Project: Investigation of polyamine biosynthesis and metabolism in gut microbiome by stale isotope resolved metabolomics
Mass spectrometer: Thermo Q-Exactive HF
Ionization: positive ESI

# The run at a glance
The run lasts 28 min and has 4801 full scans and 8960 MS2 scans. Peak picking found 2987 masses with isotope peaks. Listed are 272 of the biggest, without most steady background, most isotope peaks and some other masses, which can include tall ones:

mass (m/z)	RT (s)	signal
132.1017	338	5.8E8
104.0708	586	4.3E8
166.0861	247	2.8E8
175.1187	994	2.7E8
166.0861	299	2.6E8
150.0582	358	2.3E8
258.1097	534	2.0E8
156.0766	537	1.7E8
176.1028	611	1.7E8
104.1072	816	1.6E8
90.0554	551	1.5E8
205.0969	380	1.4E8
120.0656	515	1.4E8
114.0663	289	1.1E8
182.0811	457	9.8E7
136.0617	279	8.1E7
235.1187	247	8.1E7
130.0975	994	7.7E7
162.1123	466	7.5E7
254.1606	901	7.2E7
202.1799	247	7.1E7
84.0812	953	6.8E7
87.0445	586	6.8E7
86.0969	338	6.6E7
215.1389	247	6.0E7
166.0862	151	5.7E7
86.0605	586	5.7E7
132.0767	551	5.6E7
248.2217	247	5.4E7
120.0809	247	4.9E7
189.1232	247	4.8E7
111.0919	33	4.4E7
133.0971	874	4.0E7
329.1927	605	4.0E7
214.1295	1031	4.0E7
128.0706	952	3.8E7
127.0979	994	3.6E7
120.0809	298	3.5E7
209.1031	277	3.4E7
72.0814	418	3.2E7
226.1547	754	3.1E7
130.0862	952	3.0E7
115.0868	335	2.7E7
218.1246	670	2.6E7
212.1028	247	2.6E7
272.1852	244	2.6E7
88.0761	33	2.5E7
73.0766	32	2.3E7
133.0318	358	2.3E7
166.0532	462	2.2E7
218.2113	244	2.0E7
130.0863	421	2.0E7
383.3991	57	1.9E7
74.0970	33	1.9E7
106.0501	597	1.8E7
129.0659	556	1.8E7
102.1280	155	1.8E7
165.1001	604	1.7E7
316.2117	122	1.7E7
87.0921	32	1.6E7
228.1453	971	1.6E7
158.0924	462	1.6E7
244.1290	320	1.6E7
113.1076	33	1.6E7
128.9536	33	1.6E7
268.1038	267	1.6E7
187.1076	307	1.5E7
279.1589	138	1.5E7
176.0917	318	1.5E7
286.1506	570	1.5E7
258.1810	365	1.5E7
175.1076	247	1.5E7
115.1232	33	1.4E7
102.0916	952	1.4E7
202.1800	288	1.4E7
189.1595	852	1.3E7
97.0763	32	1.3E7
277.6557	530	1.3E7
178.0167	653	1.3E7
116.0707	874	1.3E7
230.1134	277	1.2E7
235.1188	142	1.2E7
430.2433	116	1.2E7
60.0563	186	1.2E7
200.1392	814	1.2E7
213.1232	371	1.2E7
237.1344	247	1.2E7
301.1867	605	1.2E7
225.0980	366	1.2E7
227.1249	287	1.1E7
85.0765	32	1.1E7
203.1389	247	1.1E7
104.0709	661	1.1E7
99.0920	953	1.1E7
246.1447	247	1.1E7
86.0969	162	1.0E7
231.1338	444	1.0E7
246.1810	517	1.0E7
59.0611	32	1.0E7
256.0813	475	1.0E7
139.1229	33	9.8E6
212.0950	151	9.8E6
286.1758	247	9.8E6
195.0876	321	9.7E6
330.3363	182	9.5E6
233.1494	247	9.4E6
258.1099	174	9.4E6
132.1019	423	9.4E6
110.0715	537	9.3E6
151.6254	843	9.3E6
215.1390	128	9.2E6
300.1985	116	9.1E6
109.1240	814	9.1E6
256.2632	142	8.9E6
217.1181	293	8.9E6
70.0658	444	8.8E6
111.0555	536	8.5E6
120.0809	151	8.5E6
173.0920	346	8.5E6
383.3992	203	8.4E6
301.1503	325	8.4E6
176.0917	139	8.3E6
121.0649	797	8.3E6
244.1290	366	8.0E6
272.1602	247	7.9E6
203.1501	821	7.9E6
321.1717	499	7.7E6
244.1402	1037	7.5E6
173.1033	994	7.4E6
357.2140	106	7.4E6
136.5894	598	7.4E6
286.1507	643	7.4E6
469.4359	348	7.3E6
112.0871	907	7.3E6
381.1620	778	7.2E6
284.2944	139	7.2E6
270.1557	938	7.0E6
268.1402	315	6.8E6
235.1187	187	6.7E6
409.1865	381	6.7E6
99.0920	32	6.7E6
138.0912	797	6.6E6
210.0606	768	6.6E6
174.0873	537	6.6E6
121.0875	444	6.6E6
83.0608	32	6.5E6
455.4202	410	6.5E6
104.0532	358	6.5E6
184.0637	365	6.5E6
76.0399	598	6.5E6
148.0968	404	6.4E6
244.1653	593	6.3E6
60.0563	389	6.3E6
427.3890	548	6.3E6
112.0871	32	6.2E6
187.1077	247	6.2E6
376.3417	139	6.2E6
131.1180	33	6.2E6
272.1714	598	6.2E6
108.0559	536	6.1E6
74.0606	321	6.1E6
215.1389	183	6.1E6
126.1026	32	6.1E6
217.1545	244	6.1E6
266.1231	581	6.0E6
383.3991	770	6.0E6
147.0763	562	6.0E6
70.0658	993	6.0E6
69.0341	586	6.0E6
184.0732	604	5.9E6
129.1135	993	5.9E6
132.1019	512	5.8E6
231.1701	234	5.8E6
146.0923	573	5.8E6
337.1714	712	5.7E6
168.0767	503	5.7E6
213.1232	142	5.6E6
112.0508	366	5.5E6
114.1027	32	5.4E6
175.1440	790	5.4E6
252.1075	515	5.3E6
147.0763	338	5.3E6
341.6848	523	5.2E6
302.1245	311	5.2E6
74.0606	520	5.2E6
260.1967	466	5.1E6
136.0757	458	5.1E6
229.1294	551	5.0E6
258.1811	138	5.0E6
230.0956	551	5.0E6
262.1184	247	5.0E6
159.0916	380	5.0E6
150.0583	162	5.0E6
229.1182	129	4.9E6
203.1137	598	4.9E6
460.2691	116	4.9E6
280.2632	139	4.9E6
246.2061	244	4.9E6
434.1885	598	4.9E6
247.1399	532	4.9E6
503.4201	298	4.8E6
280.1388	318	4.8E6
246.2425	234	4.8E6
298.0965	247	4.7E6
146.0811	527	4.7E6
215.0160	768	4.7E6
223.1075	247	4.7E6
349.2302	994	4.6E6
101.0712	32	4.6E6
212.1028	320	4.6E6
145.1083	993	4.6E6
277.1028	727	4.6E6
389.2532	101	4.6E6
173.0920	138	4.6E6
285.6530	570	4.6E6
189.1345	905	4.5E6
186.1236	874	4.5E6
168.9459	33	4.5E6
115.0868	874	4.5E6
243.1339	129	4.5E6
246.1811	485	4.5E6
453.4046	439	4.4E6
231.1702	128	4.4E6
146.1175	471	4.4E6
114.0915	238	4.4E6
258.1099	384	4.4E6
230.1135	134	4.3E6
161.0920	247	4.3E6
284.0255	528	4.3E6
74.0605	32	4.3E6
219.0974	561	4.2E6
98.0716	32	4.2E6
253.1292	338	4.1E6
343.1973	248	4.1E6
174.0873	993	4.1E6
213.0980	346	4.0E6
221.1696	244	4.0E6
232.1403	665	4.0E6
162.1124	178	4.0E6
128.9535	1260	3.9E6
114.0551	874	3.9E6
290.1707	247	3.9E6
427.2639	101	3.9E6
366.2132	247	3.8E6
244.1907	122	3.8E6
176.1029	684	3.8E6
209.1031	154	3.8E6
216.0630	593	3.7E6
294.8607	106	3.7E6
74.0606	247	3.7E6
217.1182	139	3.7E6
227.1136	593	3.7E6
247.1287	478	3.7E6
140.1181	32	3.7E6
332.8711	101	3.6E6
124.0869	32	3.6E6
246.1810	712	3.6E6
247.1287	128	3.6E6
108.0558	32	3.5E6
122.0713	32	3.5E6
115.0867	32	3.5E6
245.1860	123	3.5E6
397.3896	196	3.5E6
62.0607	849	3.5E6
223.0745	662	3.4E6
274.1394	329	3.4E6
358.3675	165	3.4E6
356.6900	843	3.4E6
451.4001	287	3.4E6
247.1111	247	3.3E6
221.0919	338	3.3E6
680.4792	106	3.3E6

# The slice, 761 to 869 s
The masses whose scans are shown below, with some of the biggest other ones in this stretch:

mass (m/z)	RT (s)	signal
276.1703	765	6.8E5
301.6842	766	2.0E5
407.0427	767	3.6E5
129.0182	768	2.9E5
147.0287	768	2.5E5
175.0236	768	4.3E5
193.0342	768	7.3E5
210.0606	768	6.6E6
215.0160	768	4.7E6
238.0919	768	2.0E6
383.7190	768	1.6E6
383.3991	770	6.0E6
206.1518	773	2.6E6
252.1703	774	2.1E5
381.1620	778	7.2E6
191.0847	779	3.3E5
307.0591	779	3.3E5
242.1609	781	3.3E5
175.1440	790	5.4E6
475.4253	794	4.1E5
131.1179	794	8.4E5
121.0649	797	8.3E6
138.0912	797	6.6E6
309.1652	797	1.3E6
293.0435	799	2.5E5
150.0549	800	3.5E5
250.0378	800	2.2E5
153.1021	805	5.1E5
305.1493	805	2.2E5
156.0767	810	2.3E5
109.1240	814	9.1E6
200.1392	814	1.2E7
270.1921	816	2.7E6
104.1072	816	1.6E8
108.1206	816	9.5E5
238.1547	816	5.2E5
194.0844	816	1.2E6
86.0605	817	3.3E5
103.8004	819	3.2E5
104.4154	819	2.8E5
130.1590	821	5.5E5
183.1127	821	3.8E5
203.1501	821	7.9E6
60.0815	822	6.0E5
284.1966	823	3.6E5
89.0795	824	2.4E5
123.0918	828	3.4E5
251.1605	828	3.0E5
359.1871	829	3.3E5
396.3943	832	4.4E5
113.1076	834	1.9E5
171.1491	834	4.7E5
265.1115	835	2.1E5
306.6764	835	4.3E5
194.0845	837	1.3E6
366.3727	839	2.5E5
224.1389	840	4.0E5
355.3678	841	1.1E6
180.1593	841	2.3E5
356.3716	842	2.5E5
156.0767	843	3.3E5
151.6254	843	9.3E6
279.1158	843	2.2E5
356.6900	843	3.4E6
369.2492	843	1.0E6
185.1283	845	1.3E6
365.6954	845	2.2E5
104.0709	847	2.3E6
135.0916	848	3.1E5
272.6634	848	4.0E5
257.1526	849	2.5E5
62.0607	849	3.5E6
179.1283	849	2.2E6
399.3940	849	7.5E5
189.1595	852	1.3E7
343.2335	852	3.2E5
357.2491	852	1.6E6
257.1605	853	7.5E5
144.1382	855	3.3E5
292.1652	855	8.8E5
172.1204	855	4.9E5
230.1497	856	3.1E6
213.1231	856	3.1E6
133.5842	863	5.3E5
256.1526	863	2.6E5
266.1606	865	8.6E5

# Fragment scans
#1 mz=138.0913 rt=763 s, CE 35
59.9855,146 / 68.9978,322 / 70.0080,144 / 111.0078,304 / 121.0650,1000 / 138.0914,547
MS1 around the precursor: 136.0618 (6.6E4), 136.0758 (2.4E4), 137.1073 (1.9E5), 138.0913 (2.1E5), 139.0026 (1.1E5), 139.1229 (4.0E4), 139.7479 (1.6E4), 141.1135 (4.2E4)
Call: The ion is C8H12NO+. Estimated probability 1.00.
Peak formulas, by exact mass:
- 138.0914 = C8H12NO+ (precursor)
- 121.0650 = C8H9O+

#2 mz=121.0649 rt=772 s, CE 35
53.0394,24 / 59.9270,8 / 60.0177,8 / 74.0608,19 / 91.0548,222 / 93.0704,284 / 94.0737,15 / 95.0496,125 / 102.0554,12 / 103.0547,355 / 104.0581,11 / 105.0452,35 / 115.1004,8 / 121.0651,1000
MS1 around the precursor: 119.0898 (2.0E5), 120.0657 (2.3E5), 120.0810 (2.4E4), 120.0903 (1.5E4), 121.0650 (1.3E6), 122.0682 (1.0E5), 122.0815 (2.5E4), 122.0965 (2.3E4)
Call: Appears at about the same time as scan 1, whose fragments include this mass, so it may be a piece formed before the scan. From this scan alone: The ion is C8H9O+. Estimated probability 1.00.
Peak formulas, by exact mass:
- 121.0651 = C8H9O+ (precursor)
- 103.0547 = C8H7+
- 95.0496 = C6H7O+
- 93.0704 = C7H9+
- 91.0548 = C7H7+
- 53.0394 = C4H5+

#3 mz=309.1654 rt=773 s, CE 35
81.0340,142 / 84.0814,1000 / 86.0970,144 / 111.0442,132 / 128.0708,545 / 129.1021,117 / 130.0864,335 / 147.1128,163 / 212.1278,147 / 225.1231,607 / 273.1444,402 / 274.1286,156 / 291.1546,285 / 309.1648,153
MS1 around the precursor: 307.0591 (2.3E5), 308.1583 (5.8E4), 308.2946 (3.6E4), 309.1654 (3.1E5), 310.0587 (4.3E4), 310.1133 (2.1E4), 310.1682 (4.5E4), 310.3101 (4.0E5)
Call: Tentative: fructosyl-lysine (C12H24N2O7, [M+H]+), NC(CCCCNCC(=O)C(O)C(O)C(O)CO)C(=O)O, or a close isomer.
Peak formulas, by exact mass:
- 309.1648 = C12H25N2O7+ (precursor)
- 273.1444 = C12H21N2O5+
- 225.1231 = C11H17N2O3+
- 212.1278 = C11H18NO3+
- 147.1128 = C6H15N2O2+
- 130.0864 = C6H12NO2+
- 128.0708 = C6H10NO2+
- 111.0442 = C6H7O2+
- 86.0970 = C5H12N+
- 84.0814 = C5H10N+
- 81.0340 = C5H5O+

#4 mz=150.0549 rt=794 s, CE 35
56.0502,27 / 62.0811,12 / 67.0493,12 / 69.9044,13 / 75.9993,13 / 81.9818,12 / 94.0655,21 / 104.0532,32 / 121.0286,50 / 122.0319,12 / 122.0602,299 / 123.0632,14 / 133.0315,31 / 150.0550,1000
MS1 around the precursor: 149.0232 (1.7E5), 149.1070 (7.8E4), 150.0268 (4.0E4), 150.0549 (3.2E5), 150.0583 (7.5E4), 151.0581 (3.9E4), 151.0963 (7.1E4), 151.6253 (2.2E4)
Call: Tentative composition C8H8NO2+. The call may need more than this one scan. Estimated probability 0.83.
Peak formulas, by exact mass:
- 150.0550 = C8H8NO2+ (precursor)
- 122.0602 = C7H8NO+
- 121.0286 = C7H5O2+
- 94.0655 = C6H8N+

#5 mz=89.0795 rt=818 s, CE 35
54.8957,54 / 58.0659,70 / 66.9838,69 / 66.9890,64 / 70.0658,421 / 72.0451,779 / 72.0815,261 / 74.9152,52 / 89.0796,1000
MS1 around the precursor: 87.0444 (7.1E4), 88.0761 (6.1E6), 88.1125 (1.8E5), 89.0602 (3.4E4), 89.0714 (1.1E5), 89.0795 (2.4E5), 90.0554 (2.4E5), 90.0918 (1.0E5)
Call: No confident match or formula.

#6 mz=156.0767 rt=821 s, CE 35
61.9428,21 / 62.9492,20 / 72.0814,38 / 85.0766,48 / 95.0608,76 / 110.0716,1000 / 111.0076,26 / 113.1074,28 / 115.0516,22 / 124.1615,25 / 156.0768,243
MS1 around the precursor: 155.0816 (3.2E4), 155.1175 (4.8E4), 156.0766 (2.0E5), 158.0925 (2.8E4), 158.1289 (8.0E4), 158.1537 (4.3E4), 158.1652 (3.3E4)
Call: [M+H]+ of C6H9N3O2; best candidate, uncertain: histidine, NC(Cc1c[nH]cn1)C(=O)O. Estimated probability 0.55.
Ranked candidates for C6H9N3O2 [M+H]+:
- histidine, NC(Cc1c[nH]cn1)C(=O)O, p=0.55
- something else, p=0.45
Peak formulas, by exact mass:
- 156.0768 = C6H10N3O2+ (precursor)
- 110.0716 = C5H8N3+
- 95.0608 = C5H7N2+
- 85.0766 = C4H9N2+

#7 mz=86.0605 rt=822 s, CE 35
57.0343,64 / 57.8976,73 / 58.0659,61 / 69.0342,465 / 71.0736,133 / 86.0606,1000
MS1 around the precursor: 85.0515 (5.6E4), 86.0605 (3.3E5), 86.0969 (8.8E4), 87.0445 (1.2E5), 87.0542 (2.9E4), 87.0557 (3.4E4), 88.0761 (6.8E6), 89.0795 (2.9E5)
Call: Tentative composition C4H8NO+. Estimated probability 0.89.
Ranked candidates:
- gamma-Aminobutyric acid, NCCCC(=O)O as [M+H-H2O]+, p=0.21
- crotonoamide, CC=CC(N)=O as [M+H]+, p=0.05
- Methacrylamide, C=C(C)C(N)=O as [M+H]+, p=0.04
- something else, p=0.70
Peak formulas, by exact mass:
- 86.0606 = C4H8NO+ (precursor)
- 69.0342 = C4H5O+
- 58.0659 = C3H8N+
- 57.0343 = C3H5O+

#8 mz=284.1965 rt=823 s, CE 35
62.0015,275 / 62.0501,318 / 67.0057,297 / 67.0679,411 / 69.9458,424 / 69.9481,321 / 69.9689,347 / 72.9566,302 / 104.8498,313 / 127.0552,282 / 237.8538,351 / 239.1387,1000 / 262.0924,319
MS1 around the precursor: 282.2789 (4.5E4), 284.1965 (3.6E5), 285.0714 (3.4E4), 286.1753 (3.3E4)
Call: Tentative composition C14H26N3O3+. A better scan would help confirm this. Some main peaks are unassigned, so the spectrum may be mixed.

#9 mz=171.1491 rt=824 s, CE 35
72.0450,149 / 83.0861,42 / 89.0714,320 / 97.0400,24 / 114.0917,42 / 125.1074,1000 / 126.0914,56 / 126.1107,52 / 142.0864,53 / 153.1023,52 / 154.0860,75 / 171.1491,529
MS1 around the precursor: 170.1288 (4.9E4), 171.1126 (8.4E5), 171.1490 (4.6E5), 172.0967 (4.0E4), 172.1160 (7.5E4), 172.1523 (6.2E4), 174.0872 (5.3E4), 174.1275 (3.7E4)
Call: C9H19N2O+; most likely C9H18N2O as [M+H]+. No structure assigned. Estimated probability 0.80. The spectrum may be mixed.
Peak formulas, by exact mass:
- 171.1491 = C9H19N2O+ (precursor)
- 126.0914 = C7H12NO+
- 125.1074 = C7H13N2+
- 114.0917 = C6H12NO+
- 89.0714 = C3H9N2O+
- 83.0861 = C6H11+
- 72.0450 = C3H6NO+

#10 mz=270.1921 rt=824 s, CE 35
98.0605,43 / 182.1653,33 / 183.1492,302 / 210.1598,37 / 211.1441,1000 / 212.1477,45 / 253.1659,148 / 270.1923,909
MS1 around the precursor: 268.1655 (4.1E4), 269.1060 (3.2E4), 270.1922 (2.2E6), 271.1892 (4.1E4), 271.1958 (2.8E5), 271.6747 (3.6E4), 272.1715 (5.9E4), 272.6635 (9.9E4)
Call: Tentatively cyclo(L-Leu-Arg), CC(C)CC1NC(=O)C(CCCNC(=N)N)NC1=O or a related isomer (C12H23N5O2, [M+H]+). Estimated probability 0.51. Class: Carboxylic acids and derivatives.
Ranked candidates for C12H23N5O2 [M+H]+:
- cyclo(L-Leu-Arg), CC(C)CC1NC(=O)C(CCCNC(=N)N)NC1=O, p=0.36
- CCC(C)C1NC(=O)C(CCCNC(=N)N)NC1=O (in silico), p=0.08
- something else, p=0.56
Peak formulas, by exact mass:
- 270.1923 = C12H24N5O2+ (precursor)
- 253.1659 = C12H21N4O2+
- 211.1441 = C11H19N2O2+
- 183.1492 = C10H19N2O+
- 98.0605 = C5H8NO+

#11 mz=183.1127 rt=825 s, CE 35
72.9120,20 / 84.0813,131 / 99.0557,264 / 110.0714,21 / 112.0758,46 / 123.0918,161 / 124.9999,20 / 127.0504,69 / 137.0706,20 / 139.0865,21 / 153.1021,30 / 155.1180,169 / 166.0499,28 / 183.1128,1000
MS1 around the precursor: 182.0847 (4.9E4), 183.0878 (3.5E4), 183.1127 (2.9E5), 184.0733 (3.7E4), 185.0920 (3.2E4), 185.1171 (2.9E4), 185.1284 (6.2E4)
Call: Tentative composition C9H15N2O2+. May be an in-source fragment. Estimated probability 0.78.
Peak formulas, by exact mass:
- 183.1128 = C9H15N2O2+ (precursor)
- 155.1180 = C8H15N2O+
- 153.1021 = C8H13N2O+
- 139.0865 = C7H11N2O+
- 137.0706 = C7H9N2O+
- 127.0504 = C5H7N2O2+
- 123.0918 = C7H11N2+
- 112.0758 = C6H10NO+
- 99.0557 = C4H7N2O+
- 84.0813 = C5H10N+

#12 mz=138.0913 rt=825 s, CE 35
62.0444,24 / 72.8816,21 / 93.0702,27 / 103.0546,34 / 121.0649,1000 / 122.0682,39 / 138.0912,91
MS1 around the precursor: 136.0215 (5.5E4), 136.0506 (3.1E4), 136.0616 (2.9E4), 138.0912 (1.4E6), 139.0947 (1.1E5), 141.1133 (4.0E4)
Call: The ion is C8H12NO+. A better scan would help confirm this. Estimated probability 0.98.
Peak formulas, by exact mass:
- 138.0912 = C8H12NO+ (precursor)
- 121.0649 = C8H9O+

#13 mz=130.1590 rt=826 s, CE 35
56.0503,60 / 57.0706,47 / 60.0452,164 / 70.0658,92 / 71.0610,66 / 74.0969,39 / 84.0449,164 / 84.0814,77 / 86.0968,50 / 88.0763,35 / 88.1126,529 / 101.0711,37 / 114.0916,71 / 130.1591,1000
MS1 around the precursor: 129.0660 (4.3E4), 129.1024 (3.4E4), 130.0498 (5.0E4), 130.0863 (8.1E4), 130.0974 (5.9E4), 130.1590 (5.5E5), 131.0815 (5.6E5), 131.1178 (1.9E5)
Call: The ion is C8H20N+.

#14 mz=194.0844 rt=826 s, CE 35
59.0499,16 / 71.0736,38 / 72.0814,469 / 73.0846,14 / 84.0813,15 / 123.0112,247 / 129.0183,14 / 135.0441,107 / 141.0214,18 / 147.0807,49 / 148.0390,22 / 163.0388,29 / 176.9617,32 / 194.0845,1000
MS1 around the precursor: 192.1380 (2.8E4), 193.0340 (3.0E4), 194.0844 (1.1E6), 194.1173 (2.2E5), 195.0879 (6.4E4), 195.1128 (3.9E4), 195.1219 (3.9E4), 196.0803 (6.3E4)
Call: Tentatively 3-[2-hydroxypropyl(methyl)amino]propane-1-sulfonic acid, CC(O)CN(C)CCCS(=O)(=O)O or a related isomer (C7H17NO4S, [M+H-H2O]+). Estimated probability 0.50.
Ranked candidates for C7H17NO4S [M+H-H2O]+:
- 3-[2-hydroxypropyl(methyl)amino]propane-1-sulfonic acid, CC(O)CN(C)CCCS(=O)(=O)O, p=0.27
- C[N+](C)(CCO)CCCS(=O)(=O)[O-], p=0.03
- something else, p=0.70
Peak formulas, by exact mass:
- 194.0845 = C7H16NO3S+ (precursor)
- 123.0112 = C3H7O3S+
- 72.0814 = C4H10N+

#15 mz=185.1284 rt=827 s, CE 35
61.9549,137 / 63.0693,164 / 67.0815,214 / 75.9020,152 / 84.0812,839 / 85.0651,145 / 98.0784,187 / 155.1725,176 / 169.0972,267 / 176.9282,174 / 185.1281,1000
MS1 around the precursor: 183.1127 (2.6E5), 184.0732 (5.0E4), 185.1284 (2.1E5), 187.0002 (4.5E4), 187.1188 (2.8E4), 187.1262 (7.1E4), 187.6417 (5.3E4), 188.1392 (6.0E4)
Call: Tentative composition C9H17N2O2+. Estimated probability 0.78.
Peak formulas, by exact mass:
- 185.1281 = C9H17N2O2+ (precursor)
- 169.0972 = C8H13N2O2+
- 85.0651 = C5H9O+
- 84.0812 = C5H10N+

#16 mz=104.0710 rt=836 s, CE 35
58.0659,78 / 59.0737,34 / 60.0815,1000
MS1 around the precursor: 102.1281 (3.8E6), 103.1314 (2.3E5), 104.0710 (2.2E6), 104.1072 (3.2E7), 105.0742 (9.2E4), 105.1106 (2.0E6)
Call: C4H10NO2+; most likely C4H9NO2 as [M+H]+. No structure assigned. Estimated probability 0.74. The spectrum may be mixed.
Peak formulas, by exact mass:
- 60.0815 = C3H10N+
- 58.0659 = C3H8N+

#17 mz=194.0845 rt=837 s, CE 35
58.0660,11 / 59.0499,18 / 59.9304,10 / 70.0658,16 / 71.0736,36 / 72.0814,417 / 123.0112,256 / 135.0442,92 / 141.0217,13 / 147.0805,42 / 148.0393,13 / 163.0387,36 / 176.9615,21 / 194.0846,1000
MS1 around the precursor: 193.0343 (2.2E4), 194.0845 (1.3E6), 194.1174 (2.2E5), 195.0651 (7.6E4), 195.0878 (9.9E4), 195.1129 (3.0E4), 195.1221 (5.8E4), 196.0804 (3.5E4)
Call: Tentatively 3-[2-hydroxypropyl(methyl)amino]propane-1-sulfonic acid, CC(O)CN(C)CCCS(=O)(=O)O or a related isomer (C7H17NO4S, [M+H-H2O]+). Estimated probability 0.50.
Ranked candidates for C7H17NO4S [M+H-H2O]+:
- 3-[2-hydroxypropyl(methyl)amino]propane-1-sulfonic acid, CC(O)CN(C)CCCS(=O)(=O)O, p=0.27
- C[N+](C)(CCO)CCCS(=O)(=O)[O-], p=0.03
- something else, p=0.70
Peak formulas, by exact mass:
- 194.0846 = C7H16NO3S+ (precursor)
- 123.0112 = C3H7O3S+
- 72.0814 = C4H10N+
- 59.0499 = C3H7O+

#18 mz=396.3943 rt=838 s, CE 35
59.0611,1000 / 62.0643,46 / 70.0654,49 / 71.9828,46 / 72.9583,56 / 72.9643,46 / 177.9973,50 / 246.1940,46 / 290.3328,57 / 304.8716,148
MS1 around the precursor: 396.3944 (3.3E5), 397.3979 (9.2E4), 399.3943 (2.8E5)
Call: Tentative composition C24H50N3O+. This ion alone may not settle the call. Estimated probability 0.77.
Peak formulas, by exact mass:
- 70.0654 = C4H8N+
- 59.0611 = C2H7N2+

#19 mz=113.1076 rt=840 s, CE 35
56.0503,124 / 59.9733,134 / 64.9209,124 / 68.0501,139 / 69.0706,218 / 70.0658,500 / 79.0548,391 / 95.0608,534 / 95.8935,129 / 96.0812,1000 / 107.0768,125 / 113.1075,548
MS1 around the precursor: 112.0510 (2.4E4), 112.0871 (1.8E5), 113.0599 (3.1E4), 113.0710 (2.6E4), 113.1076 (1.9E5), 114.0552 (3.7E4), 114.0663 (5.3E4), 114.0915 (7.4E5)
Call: C6H13N2+; most likely C6H12N2 as [M+H]+. No structure assigned. Estimated probability 0.86.
Peak formulas, by exact mass:
- 113.1075 = C6H13N2+ (precursor)
- 96.0812 = C6H10N+
- 70.0658 = C4H8N+
- 69.0706 = C5H9+
- 68.0501 = C4H6N+
- 56.0503 = C3H6N+

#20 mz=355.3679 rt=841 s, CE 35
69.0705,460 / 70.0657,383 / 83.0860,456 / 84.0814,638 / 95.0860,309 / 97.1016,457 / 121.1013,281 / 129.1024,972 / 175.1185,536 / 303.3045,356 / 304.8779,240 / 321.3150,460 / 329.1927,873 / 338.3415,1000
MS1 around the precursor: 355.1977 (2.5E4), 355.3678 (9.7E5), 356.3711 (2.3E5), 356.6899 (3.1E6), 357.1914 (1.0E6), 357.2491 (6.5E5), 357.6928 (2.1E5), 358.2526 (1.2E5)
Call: C22H47N2O+; most likely C22H43NO as [M+NH4]+. No structure assigned. Estimated probability 0.75.
Peak formulas, by exact mass:
- 338.3415 = C22H44NO+
- 129.1024 = C6H13N2O+
- 121.1013 = C9H13+
- 97.1016 = C7H13+
- 95.0860 = C7H11+
- 84.0814 = C5H10N+
- 83.0860 = C6H11+
- 70.0657 = C4H8N+
- 69.0705 = C5H9+

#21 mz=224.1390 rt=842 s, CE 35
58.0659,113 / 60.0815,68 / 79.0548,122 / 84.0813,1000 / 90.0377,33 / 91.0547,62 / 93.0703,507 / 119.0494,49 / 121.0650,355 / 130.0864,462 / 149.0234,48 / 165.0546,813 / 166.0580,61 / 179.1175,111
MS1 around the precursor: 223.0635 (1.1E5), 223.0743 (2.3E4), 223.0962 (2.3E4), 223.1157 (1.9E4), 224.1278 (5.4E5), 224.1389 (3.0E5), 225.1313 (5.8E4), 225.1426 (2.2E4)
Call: Tentative composition C11H18N3O2+. This ion alone may not settle the call. Estimated probability 0.74. The spectrum may be mixed.
Peak formulas, by exact mass:
- 179.1175 = C10H15N2O+
- 130.0864 = C6H12NO2+
- 121.0650 = C8H9O+
- 119.0494 = C8H7O+
- 93.0703 = C7H9+
- 91.0547 = C7H7+
- 84.0813 = C5H10N+
- 79.0548 = C6H7+
- 60.0815 = C3H10N+
- 58.0659 = C3H8N+

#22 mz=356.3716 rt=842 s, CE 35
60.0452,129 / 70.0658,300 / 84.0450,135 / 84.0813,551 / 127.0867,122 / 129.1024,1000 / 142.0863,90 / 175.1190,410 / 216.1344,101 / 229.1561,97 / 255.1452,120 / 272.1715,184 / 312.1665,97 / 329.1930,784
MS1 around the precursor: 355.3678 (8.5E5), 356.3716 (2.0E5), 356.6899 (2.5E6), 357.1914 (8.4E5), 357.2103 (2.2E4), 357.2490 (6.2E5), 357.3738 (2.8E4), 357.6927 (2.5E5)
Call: A weak lead: FA 22:1 amide, C22H43NO, [M+NH4]+. The selected precursor is its M+1 isotope peak. Estimated probability 0.71. The spectrum may be mixed.

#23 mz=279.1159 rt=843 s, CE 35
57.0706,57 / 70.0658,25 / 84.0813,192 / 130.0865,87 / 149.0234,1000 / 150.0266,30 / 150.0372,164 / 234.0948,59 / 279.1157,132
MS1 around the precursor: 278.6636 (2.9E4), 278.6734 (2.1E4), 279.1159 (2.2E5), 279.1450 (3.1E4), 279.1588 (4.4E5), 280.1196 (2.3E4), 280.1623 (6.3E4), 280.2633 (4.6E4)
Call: Fragments with one fitting formula: 84.0813 C5H10N+. Commonly read as 84.0813 (lysine or pipecolate immonium), though other structures fit. The spectrum may be mixed.

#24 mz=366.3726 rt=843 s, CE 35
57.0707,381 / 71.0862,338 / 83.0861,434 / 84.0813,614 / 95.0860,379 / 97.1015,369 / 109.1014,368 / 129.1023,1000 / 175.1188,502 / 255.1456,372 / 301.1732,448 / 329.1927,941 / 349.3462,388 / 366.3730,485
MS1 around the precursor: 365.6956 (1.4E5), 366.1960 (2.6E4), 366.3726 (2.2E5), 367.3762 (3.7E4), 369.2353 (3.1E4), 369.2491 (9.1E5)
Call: Tentative composition C24H48NO+.

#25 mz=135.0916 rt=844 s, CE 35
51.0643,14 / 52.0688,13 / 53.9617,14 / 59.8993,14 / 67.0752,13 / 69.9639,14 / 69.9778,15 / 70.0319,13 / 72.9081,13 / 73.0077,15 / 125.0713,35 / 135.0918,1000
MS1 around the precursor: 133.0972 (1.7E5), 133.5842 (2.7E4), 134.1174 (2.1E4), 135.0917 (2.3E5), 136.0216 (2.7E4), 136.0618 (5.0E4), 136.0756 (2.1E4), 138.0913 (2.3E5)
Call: Tentative composition C8H11N2+. This ion alone may not settle the call.

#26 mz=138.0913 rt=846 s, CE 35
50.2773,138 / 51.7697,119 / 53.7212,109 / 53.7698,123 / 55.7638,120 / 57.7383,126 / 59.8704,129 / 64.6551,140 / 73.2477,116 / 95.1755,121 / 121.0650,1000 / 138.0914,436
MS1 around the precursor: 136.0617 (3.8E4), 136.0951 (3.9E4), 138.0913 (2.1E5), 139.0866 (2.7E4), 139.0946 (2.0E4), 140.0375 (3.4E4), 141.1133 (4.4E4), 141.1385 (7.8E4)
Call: The ion is C8H12NO+. A better scan would help confirm this.

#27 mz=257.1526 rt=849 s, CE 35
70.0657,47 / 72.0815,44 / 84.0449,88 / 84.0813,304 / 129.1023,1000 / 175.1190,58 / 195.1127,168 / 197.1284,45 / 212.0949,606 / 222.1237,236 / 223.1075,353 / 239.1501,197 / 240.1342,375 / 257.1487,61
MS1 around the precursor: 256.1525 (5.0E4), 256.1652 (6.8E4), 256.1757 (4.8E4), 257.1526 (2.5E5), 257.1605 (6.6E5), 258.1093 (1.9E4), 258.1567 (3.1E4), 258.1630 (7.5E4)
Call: Neutral losses: C2H7N to 212.0949. Fragments with one fitting formula: 84.0813 C5H10N+. Commonly read as 84.0813 (lysine or pipecolate immonium), though other structures fit. The spectrum may be mixed.

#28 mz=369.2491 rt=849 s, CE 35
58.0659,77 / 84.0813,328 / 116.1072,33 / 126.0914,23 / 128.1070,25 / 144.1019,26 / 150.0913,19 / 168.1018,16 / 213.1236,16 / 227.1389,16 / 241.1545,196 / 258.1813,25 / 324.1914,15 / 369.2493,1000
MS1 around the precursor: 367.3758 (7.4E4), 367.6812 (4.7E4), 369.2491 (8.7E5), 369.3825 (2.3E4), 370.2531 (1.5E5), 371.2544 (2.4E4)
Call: Tentative composition C18H33N4O4+. Estimated probability 0.81.
Peak formulas, by exact mass:
- 369.2493 = C18H33N4O4+ (precursor)
- 324.1914 = C16H26N3O4+
- 258.1813 = C12H24N3O3+
- 241.1545 = C12H21N2O3+
- 227.1389 = C11H19N2O3+
- 213.1236 = C10H17N2O3+
- 168.1018 = C9H14NO2+
- 150.0913 = C9H12NO+
- 144.1019 = C7H14NO2+
- 128.1070 = C7H14NO+
- 126.0914 = C7H12NO+
- 116.1072 = C6H14NO+
- 84.0813 = C5H10N+
- 58.0659 = C3H8N+

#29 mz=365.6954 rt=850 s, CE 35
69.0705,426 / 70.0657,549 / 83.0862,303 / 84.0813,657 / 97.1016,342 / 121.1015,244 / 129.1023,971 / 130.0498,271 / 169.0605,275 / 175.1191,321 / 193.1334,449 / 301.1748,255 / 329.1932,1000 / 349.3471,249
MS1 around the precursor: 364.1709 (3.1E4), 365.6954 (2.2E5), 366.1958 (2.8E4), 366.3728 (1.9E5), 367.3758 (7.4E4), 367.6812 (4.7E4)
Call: Fragments with one fitting formula: 130.0498 C5H8NO3+, 129.1023 C6H13N2O+, 121.1015 C9H13+, 97.1016 C7H13+, 84.0813 C5H10N+, 83.0862 C6H11+, 70.0657 C4H8N+, 69.0705 C5H9+. Commonly read as 84.0813 (lysine or pipecolate immonium), 70.0657 (proline immonium), though other structures fit. The spectrum may be mixed.

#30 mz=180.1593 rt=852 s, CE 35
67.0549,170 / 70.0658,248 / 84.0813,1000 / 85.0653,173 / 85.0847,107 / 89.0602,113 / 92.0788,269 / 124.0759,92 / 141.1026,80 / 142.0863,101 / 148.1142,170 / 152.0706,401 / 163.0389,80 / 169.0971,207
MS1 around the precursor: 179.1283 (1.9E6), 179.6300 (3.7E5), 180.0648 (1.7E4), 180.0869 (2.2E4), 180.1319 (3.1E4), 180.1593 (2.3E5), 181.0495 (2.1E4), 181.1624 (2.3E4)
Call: Tentative composition C8H22NO3+. Estimated probability 0.50. The spectrum may be mixed.
Peak formulas, by exact mass:
- 89.0602 = C4H9O2+
- 85.0653 = C5H9O+
- 67.0549 = C5H7+

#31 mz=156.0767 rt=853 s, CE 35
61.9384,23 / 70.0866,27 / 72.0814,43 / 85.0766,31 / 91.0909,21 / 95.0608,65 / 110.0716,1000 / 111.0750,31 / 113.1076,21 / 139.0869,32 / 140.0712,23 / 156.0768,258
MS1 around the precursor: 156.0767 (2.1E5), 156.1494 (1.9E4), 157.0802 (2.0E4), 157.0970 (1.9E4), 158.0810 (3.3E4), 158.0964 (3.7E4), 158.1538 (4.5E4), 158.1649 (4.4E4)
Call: [M+H]+ of C6H9N3O2, probably histidine, NC(Cc1c[nH]cn1)C(=O)O. Estimated probability 0.88.
Ranked candidates for C6H9N3O2 [M+H]+:
- histidine, NC(Cc1c[nH]cn1)C(=O)O, p=0.88
- something else, p=0.12
Peak formulas, by exact mass:
- 156.0768 = C6H10N3O2+ (precursor)
- 110.0716 = C5H8N3+ histidine immonium
- 95.0608 = C5H7N2+
- 72.0814 = C4H10N+

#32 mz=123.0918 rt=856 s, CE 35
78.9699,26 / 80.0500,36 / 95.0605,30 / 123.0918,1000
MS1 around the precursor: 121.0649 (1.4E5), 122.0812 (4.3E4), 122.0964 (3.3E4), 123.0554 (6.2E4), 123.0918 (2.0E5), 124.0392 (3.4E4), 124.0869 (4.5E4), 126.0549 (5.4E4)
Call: C7H11N2+; most likely C7H10N2 as [M+H]+. No structure assigned. Estimated probability 0.83.
Ranked candidates for C7H10N2 [M+H]+:
- 2-ethyl-5-methylpyrazine, CCc1cnc(C)cn1, p=0.21
- 1-ethyl-1,3-diazepine, CCN1C=CC=CN=C1, p=0.04
- something else, p=0.75
Peak formulas, by exact mass:
- 123.0918 = C7H11N2+ (precursor)
- 95.0605 = C5H7N2+
- 80.0500 = C5H6N+

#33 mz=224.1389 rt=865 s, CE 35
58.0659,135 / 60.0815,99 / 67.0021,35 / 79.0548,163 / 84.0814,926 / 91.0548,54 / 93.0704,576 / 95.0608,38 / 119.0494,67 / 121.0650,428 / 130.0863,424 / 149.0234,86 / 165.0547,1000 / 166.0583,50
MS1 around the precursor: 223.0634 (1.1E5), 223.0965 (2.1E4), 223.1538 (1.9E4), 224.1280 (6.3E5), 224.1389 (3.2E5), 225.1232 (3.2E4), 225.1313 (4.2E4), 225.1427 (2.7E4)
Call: Fragments with one fitting formula: 130.0863 C6H12NO2+, 121.0650 C8H9O+, 93.0704 C7H9+, 91.0548 C7H7+, 84.0814 C5H10N+, 79.0548 C6H7+. Commonly read as 84.0814 (lysine or pipecolate immonium), though other structures fit. The spectrum may be mixed.

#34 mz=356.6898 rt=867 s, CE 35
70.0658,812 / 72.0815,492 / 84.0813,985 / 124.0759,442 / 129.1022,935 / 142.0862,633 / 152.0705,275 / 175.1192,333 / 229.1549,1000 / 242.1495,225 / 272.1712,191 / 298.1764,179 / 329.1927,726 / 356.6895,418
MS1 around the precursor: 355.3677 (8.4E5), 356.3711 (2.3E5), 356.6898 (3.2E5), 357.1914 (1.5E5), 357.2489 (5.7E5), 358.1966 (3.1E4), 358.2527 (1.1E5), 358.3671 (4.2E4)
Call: Fragments with one fitting formula: 152.0705 C8H10NO2+, 142.0862 C7H12NO2+, 129.1022 C6H13N2O+, 124.0759 C7H10NO+, 84.0813 C5H10N+, 72.0815 C4H10N+, 70.0658 C4H8N+. Commonly read as 84.0813 (lysine or pipecolate immonium), 70.0658 (proline immonium), though other structures fit. The spectrum may be mixed.

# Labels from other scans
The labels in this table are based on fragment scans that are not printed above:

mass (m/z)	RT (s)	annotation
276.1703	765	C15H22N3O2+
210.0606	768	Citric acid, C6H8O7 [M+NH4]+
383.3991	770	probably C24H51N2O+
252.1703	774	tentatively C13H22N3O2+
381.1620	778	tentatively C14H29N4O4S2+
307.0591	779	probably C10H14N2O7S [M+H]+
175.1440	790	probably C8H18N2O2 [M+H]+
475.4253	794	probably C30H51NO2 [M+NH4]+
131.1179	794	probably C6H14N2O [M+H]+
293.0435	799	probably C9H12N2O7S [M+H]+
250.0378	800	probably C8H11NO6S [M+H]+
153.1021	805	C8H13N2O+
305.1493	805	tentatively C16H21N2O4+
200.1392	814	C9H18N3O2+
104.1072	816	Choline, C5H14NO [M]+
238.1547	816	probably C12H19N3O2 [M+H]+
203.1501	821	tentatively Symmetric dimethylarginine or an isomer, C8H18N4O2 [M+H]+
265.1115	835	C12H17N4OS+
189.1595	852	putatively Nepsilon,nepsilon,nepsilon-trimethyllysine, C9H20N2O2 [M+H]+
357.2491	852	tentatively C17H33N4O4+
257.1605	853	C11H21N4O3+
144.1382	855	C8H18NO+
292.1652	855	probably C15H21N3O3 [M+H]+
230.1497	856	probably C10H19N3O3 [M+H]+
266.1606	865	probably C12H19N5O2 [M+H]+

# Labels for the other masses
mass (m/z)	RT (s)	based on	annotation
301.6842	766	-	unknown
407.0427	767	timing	probably [2M+Na]+ of the molecule that gives 210.0606 (Citric acid)
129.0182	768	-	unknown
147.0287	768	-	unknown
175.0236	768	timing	probably [M+H-H2O]+ of the molecule that gives 210.0606 (Citric acid)
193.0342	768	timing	probably [M+H]+ of the molecule that gives 210.0606 (Citric acid)
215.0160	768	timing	probably [M+Na]+ of the molecule that gives 210.0606 (Citric acid)
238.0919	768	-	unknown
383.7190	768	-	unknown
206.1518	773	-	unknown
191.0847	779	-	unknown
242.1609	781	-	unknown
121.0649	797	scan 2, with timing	C8H9O+, probably an in-source fragment of the molecule that gives 138.0912 (C8H12NO+)
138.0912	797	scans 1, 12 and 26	C8H12NO+
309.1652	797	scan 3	tentatively fructosyl-lysine or an isomer, C12H24N2O7 [M+H]+
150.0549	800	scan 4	tentatively C8H8NO2+
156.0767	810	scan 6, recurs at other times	tentatively histidine, C6H9N3O2 [M+H]+ (perhaps background, or a peak's tail)
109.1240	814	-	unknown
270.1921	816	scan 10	tentatively cyclo(L-Leu-Arg) or an isomer, C12H23N5O2 [M+H]+
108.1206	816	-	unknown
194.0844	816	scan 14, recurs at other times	tentatively 3-[2-hydroxypropyl(methyl)amino]propane-1-sulfonic acid or an isomer, C7H17NO4S [M+H-H2O]+, usually a lab contaminant (perhaps background, or a peak's tail)
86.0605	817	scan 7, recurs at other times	tentatively C4H8NO+ (perhaps background, or a peak's tail)
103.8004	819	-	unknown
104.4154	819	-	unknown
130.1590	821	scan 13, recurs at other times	probably C8H20N+ (perhaps background, or a peak's tail)
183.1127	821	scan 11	tentatively C9H15N2O2+
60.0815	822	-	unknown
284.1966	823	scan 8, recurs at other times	tentatively C14H26N3O3+ (the spectrum may be mixed) (perhaps background, or a peak's tail)
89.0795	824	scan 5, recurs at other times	unknown (perhaps background, or a peak's tail)
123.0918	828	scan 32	probably C7H10N2 [M+H]+
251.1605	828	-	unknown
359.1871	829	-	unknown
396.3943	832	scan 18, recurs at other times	tentatively C24H50N3O+ (perhaps background, or a peak's tail)
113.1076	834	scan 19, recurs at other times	probably C6H12N2 [M+H]+ (perhaps background, or a peak's tail)
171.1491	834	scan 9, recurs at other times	probably C9H18N2O [M+H]+ (the spectrum may be mixed) (perhaps background, or a peak's tail)
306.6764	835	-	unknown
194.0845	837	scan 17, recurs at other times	tentatively 3-[2-hydroxypropyl(methyl)amino]propane-1-sulfonic acid or an isomer, C7H17NO4S [M+H-H2O]+, usually a lab contaminant (perhaps background, or a peak's tail)
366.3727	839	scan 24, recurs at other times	tentatively C24H48NO+ (perhaps background, or a peak's tail)
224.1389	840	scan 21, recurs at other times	tentatively C11H18N3O2+ (the spectrum may be mixed) (perhaps background, or a peak's tail)
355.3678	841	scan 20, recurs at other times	probably C22H43NO [M+NH4]+ (perhaps background, or a peak's tail)
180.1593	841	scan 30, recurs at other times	tentatively C8H22NO3+ (the spectrum may be mixed) (perhaps background, or a peak's tail)
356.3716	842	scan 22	perhaps an isotope peak of C22H47N2O+
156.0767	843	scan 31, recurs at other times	likely histidine, C6H9N3O2 [M+H]+ (perhaps background, or a peak's tail)
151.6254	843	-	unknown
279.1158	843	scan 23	unknown
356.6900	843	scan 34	unknown
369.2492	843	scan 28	tentatively C18H33N4O4+
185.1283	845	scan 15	tentatively C9H17N2O2+
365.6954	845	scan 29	unknown
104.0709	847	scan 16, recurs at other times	probably C4H9NO2 [M+H]+ (the spectrum may be mixed) (perhaps background, or a peak's tail)
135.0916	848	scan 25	tentatively C8H11N2+
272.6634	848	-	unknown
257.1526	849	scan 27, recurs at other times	unknown (perhaps background, or a peak's tail)
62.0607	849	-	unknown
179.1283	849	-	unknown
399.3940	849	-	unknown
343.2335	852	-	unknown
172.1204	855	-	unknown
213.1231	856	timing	probably [M+H-NH3]+ of the molecule that gives 230.1497 (C10H19N3O3)
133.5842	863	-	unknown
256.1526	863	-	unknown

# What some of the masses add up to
- At 768 s, 5 masses probably come from one molecule, Citric acid (C6H8O7): 210.0606 [M+NH4]+, 193.0342 [M+H]+, 215.0160 [M+Na]+, 175.0236 [M+H-H2O]+ and 407.0427 [2M+Na]+.
- At 856 s, 2 masses probably come from one molecule, C10H19N3O3: 230.1497 [M+H]+ and 213.1231 [M+H-NH3]+.